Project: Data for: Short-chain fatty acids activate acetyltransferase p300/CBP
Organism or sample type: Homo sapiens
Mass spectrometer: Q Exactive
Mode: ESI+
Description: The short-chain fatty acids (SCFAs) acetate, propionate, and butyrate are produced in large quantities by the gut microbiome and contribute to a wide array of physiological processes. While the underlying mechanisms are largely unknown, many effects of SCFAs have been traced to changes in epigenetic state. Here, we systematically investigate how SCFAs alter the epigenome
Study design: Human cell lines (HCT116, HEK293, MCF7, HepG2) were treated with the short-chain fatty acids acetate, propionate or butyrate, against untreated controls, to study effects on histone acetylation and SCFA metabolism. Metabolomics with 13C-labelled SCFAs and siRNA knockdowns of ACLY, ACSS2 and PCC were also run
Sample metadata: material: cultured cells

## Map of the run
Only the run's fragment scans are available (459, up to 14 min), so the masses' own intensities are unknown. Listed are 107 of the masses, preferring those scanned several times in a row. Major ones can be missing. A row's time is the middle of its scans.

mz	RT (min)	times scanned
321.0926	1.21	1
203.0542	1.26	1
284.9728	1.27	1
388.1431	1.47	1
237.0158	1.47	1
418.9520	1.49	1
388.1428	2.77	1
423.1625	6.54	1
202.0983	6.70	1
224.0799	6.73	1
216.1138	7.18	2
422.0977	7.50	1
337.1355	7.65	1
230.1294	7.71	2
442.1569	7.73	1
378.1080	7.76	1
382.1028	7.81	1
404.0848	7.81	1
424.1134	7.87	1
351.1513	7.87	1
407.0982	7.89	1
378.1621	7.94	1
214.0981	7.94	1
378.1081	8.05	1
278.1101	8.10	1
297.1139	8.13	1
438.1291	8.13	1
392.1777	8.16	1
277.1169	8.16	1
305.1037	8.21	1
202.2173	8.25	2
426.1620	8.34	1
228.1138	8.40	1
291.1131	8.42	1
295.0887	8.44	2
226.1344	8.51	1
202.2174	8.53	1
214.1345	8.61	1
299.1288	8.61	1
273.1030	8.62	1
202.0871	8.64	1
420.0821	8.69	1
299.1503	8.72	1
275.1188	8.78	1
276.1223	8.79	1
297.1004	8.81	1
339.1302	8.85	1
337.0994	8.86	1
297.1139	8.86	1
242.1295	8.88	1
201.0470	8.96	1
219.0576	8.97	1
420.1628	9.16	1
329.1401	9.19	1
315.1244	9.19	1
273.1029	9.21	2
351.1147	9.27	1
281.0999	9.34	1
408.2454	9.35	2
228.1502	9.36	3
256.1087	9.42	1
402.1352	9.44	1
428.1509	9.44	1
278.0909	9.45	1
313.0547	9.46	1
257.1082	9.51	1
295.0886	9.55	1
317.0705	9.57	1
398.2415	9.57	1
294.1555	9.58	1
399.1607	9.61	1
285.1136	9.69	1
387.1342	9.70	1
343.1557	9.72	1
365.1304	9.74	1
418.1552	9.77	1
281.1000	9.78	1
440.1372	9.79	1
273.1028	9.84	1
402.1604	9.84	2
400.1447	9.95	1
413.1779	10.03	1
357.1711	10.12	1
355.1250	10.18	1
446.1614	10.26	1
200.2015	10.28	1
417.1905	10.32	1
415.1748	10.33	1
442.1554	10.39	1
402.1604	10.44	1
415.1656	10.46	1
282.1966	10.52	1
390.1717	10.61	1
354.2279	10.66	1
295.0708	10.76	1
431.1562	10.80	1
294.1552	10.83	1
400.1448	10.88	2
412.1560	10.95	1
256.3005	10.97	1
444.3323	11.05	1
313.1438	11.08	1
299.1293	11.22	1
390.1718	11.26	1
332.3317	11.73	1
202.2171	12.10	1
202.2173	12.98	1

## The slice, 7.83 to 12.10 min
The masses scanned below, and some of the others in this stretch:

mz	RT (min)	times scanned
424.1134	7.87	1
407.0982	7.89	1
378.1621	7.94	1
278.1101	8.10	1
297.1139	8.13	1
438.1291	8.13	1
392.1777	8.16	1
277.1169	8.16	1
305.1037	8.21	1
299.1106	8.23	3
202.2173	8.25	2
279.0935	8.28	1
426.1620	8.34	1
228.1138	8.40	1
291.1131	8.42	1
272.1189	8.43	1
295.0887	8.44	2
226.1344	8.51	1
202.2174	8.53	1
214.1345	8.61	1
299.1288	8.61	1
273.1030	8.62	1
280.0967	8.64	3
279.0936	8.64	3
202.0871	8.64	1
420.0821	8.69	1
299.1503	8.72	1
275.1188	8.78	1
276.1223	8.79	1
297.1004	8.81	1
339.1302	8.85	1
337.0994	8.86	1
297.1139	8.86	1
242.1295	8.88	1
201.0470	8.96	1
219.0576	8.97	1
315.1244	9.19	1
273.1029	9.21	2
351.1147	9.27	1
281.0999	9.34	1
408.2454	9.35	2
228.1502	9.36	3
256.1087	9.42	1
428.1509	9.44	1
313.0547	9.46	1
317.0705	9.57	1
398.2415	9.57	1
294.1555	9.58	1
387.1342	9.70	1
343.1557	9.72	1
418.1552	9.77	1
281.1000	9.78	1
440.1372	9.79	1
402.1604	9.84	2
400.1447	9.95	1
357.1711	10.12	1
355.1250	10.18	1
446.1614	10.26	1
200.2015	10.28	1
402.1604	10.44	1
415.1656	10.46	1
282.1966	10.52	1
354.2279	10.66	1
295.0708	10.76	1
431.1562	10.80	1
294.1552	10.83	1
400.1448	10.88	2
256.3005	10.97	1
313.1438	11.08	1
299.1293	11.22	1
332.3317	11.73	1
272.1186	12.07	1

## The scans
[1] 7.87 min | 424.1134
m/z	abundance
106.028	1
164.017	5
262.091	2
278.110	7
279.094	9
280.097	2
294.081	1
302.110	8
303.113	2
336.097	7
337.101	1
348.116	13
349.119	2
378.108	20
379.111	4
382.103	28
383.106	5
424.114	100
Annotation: C23H23NO3PS+; most likely C23H22NO3PS as [M+H]+. No structure assigned.

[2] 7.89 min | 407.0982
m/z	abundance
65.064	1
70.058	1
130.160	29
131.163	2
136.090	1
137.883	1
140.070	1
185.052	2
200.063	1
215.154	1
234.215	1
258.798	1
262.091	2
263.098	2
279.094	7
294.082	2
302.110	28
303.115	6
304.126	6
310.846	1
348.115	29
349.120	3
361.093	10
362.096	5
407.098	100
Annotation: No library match. No formula scored well. Precursor loses CH2O2 to 361.093. By mass alone: 130.160 C8H20N+.

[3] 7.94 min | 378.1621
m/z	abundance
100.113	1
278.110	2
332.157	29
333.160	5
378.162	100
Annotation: Best ion formula, uncertain: C22H21FN3O2+.
Fragment ions:
  278.110: C17H13FN3+
  332.157: C21H19FN3+ (loss of CH2O2)
  378.162: precursor

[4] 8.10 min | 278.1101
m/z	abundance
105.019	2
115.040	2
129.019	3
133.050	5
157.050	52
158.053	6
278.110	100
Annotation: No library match. No formula scored well. By mass alone: 133.050 C5H9O4+, 129.019 C5H5O4+.

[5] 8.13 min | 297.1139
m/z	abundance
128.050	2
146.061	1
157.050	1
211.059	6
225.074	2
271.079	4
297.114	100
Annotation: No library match. No formula scored well. By mass alone: 128.050 C9H6N+.

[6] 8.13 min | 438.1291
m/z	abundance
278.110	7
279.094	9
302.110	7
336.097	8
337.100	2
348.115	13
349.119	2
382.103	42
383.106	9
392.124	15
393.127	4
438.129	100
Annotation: C24H25NO3PS+; most likely C24H24NO3PS as [M+H]+. No structure assigned.

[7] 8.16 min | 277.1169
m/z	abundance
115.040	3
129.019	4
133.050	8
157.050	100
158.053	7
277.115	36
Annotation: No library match. No formula scored well. By mass alone: 133.050 C5H9O4+.

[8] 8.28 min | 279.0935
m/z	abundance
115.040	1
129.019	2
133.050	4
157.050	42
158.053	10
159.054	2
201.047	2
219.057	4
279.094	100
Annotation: Best ion formula, uncertain: C18H16OP+.

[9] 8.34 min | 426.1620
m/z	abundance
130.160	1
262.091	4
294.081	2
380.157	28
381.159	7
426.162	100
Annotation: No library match. Formula candidates: C20H29ClN3O3S+, score 0.16. Precursor loses CH2O2 to 380.157.

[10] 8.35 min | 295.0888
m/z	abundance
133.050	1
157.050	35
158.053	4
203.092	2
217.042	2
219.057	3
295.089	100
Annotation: Best ion formula, uncertain: C18H16O2P+. A better scan would help confirm this.

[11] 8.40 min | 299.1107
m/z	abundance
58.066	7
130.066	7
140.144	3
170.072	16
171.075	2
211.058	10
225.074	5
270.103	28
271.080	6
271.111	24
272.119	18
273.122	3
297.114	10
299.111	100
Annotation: Ion formula C12H20NaO7+; adduct and structure open.

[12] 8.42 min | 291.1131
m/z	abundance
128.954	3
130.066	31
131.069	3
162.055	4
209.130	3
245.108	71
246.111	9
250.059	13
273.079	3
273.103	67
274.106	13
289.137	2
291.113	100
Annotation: C18H15N2O2+; most likely C18H14N2O2 as [M+H]+. No structure assigned.
Fragment ions:
  130.066: C9H8N+
  162.055: C9H8NO2+
  245.108: C17H13N2+ (loss of CH2O2)
  273.103: C18H13N2O+ (loss of H2O)
  291.113: precursor

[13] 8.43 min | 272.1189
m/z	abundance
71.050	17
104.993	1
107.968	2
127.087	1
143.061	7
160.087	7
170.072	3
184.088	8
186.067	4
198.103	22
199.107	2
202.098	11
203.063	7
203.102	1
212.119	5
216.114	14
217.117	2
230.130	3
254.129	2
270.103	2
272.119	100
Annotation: Ion formula C18H14N3+; adduct and structure open. A better scan would help confirm this.

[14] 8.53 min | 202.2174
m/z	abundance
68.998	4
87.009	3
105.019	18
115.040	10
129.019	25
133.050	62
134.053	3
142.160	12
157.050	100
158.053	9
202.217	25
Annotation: Best ion formula, uncertain: C12H28NO+. This spectrum alone may not be enough to confirm it. Much of the strong signal is not assigned to this ion.

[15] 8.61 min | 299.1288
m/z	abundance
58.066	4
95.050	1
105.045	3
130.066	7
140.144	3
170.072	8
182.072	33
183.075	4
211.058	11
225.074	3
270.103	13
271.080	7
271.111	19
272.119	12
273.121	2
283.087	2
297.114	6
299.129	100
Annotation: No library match. Formula candidates: C11H19N6O2S+, score 0.08. Precursor loses HCN to 272.119. By mass alone: 170.072 C10H8N3+, 140.144 C9H18N+, 130.066 C9H8N+, 105.045 C6H5N2+. Commonly read as 130.066 (indole methylene), though other structures fit.

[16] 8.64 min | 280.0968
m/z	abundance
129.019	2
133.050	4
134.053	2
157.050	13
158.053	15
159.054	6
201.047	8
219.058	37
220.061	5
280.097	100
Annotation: Best ion formula, uncertain: C18H16OP+. What was isolated is the M+1 isotope of that ion.

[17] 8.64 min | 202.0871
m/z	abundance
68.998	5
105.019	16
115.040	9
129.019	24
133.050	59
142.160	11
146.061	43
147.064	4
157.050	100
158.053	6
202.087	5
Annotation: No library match. No formula scored well.

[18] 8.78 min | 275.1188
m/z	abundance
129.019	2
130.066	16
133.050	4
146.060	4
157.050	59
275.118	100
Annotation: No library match. No formula scored well. By mass alone: 130.066 C9H8N+. Commonly read as 130.066 (indole methylene), though other structures fit.

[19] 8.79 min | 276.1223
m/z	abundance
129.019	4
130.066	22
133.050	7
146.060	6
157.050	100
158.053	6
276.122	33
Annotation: Best ion formula, uncertain: C13H19NNaO4+.
Fragment ions:
  129.019: C5H5O4+
  130.066: C9H8N+
  133.050: C5H9O4+
  146.060: C9H8NO+
  276.122: precursor

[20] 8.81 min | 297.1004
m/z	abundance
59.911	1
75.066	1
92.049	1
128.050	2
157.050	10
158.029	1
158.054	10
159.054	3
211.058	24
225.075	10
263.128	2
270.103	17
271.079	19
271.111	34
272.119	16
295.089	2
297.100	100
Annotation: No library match. No formula scored well. By mass alone: 128.050 C9H6N+.

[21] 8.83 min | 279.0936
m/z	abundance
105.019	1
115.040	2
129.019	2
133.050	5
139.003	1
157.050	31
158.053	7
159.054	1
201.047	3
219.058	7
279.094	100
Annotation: Best ion formula, uncertain: C18H16OP+.

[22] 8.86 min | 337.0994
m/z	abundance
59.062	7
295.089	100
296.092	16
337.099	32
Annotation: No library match. Formula candidates: C20H18O3P+, score 0.52; C21H18ClO2+, score 0.09. Precursor loses C2H2O to 295.089.

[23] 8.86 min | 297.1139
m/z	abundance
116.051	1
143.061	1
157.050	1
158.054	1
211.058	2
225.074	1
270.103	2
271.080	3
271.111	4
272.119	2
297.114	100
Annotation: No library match. No formula scored well. Precursor loses HCN to 270.103. By mass alone: 143.061 C9H7N2+.

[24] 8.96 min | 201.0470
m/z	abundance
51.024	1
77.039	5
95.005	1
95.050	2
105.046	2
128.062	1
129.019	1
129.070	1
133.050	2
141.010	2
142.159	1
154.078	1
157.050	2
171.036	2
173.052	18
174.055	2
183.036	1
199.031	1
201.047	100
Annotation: C12H10OP+; most likely C12H9OP as [M+H]+. No structure assigned.
Candidates, with the chance of each:
  Diphenylphosphinic acid, O=P(O)(c1ccccc1)c1ccccc1 as [M+H-H2O]+: 7%
  O=C1C=CC(=Pc2ccccc2)C=C1 as [M+H]+ (in silico): 5%
  O=P1(c2ccccc2)c2ccccc21 as [M+H]+ (in silico): 3%
  O=c1cccccc1-c1ccccp1 as [M+H]+ (in silico): 3%
  none of these: 82%

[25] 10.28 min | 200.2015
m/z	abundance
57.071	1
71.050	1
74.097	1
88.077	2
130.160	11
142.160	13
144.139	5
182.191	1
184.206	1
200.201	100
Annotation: C12H26NO+; most likely C12H25NO as [M+H]+. No structure assigned.
Fragment ions:
  57.071: C4H9+
  71.050: C4H7O+
  74.097: C4H12N+
  88.077: C4H10NO+
  130.160: C8H20N+ (loss of C4H6O)
  142.160: C9H20N+ (loss of C3H6O)
  144.139: C8H18NO+ (loss of C4H8)
  182.191: C12H24N+ (loss of H2O)
  200.201: precursor
Candidates for C12H25NO [M+H]+, with the chance of each:
  N,N-dibutylbutanamide, CCCCN(CCCC)C(=O)CCC: 17%
  4-(dibutylamino)butanal, CCCCN(CCCC)CCCC=O: 7%
  none of these: 76%

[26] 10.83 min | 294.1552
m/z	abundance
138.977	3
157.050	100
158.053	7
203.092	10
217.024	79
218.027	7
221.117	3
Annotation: C12H20O7, seen as [M+NH4]+; assigned to Triethyl citrate, CCOC(=O)CC(O)(CC(=O)OCC)C(=O)OCC. Likely class: Carboxylic acids and derivatives.
Fragment ions:
  203.092: C9H15O5+ (loss of C3H9NO2)
Candidates for C12H20O7 [M+NH4]+, with the chance of each:
  Triethyl citrate, CCOC(=O)CC(O)(CC(=O)OCC)C(=O)OCC: 96%
  none of these: 4%

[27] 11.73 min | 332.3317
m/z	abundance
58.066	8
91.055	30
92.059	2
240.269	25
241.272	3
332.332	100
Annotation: Benzyl-dimethyl-tetradecylammonium, CCCCCCCCCCCCCC[N+](C)(C)Cc1ccccc1 or a close isomer (C23H42N, [M]+).
Fragment ions:
  58.066: C3H8N+
  91.055: C7H7+
  240.269: C16H34N+ (loss of C7H8)
  332.332: precursor

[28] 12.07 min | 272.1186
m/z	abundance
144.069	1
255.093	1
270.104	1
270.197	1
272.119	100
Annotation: C18H14N3+; most likely C18H13N3 as [M+H]+. No structure assigned.
Fragment ions:
  144.069: C9H8N2+•
  255.093: C18H11N2+ (loss of NH3)
  272.119: precursor
Candidates for C18H13N3 [M+H]+, with the chance of each:
  N-quinolin-8-ylquinolin-8-amine, c1cnc2c(Nc3cccc4cccnc34)cccc2c1: 33%
  N-isoquinolin-5-ylisoquinolin-5-amine, c1cc(Nc2cccc3cnccc23)c2ccncc2c1: 6%
  N-isoquinolin-6-ylisoquinolin-6-amine, c1cc2cc(Nc3ccc4cnccc4c3)ccc2cn1: 3%
  none of these: 58%

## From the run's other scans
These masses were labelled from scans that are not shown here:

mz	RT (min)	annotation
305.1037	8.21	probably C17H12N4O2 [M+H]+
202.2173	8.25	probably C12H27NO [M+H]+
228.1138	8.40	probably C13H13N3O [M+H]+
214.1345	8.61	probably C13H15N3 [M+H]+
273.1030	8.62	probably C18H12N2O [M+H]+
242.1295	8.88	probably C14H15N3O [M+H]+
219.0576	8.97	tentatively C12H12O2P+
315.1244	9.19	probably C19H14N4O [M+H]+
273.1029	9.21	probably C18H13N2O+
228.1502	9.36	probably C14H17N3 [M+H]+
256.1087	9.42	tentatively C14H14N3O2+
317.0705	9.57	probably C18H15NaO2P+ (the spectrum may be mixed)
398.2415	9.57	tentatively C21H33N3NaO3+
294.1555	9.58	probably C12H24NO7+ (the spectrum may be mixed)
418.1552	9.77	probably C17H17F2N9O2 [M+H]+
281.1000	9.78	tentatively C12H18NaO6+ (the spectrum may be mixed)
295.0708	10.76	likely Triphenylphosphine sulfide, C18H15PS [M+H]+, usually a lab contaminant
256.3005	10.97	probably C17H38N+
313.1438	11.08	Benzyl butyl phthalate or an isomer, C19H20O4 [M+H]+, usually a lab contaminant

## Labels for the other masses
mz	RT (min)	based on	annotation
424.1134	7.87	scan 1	probably C23H22NO3PS [M+H]+
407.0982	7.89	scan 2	unknown
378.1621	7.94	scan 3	tentatively C22H21FN3O2+
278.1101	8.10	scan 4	unknown
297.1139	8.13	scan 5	unknown
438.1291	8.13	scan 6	probably C24H24NO3PS [M+H]+
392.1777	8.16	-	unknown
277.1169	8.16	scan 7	unknown
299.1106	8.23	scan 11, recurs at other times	probably C12H20NaO7+ (perhaps background, or a peak's tail)
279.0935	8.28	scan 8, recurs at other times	tentatively C18H16OP+ (perhaps background, or a peak's tail)
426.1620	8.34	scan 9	unknown
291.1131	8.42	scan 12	probably C18H14N2O2 [M+H]+
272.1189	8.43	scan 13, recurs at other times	probably C18H14N3+ (perhaps background, or a peak's tail)
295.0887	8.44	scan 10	tentatively C18H16O2P+
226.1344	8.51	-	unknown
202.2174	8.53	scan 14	tentatively C12H28NO+ (the spectrum may be mixed)
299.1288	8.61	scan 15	unknown
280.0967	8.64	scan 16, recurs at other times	perhaps an isotope peak of C18H16OP+ (perhaps background, or a peak's tail)
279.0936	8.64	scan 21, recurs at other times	tentatively C18H16OP+ (perhaps background, or a peak's tail)
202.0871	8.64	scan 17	unknown
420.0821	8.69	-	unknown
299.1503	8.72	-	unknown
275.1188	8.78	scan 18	unknown
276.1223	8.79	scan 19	tentatively C13H19NNaO4+
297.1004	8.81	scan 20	unknown
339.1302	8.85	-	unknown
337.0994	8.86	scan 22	unknown
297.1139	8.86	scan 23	unknown
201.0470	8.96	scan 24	probably C12H9OP [M+H]+
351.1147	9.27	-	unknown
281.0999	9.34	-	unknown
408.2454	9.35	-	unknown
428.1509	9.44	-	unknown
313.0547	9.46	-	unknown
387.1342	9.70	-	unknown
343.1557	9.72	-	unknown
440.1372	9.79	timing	probably [M+Na]+ of the molecule that gives 418.1552 (C17H17F2N9O2)
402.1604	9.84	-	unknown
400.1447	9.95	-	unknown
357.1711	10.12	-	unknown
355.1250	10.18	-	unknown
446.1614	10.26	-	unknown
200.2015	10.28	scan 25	probably C12H25NO [M+H]+
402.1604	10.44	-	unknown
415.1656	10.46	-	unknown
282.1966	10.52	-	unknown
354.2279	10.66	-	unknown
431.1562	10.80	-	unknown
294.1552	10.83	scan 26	Triethyl citrate, C12H20O7 [M+NH4]+, usually a lab contaminant
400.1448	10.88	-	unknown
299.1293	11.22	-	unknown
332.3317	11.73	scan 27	Benzyl-dimethyl-tetradecylammonium or an isomer, C23H42N [M]+, usually a lab contaminant
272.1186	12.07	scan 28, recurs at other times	probably C18H13N3 [M+H]+ (perhaps background, or a peak's tail)

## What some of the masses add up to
- At 9.77 min, 2 masses probably come from one molecule, C17H17F2N9O2: 418.1552 [M+H]+ and 440.1372 [M+Na]+.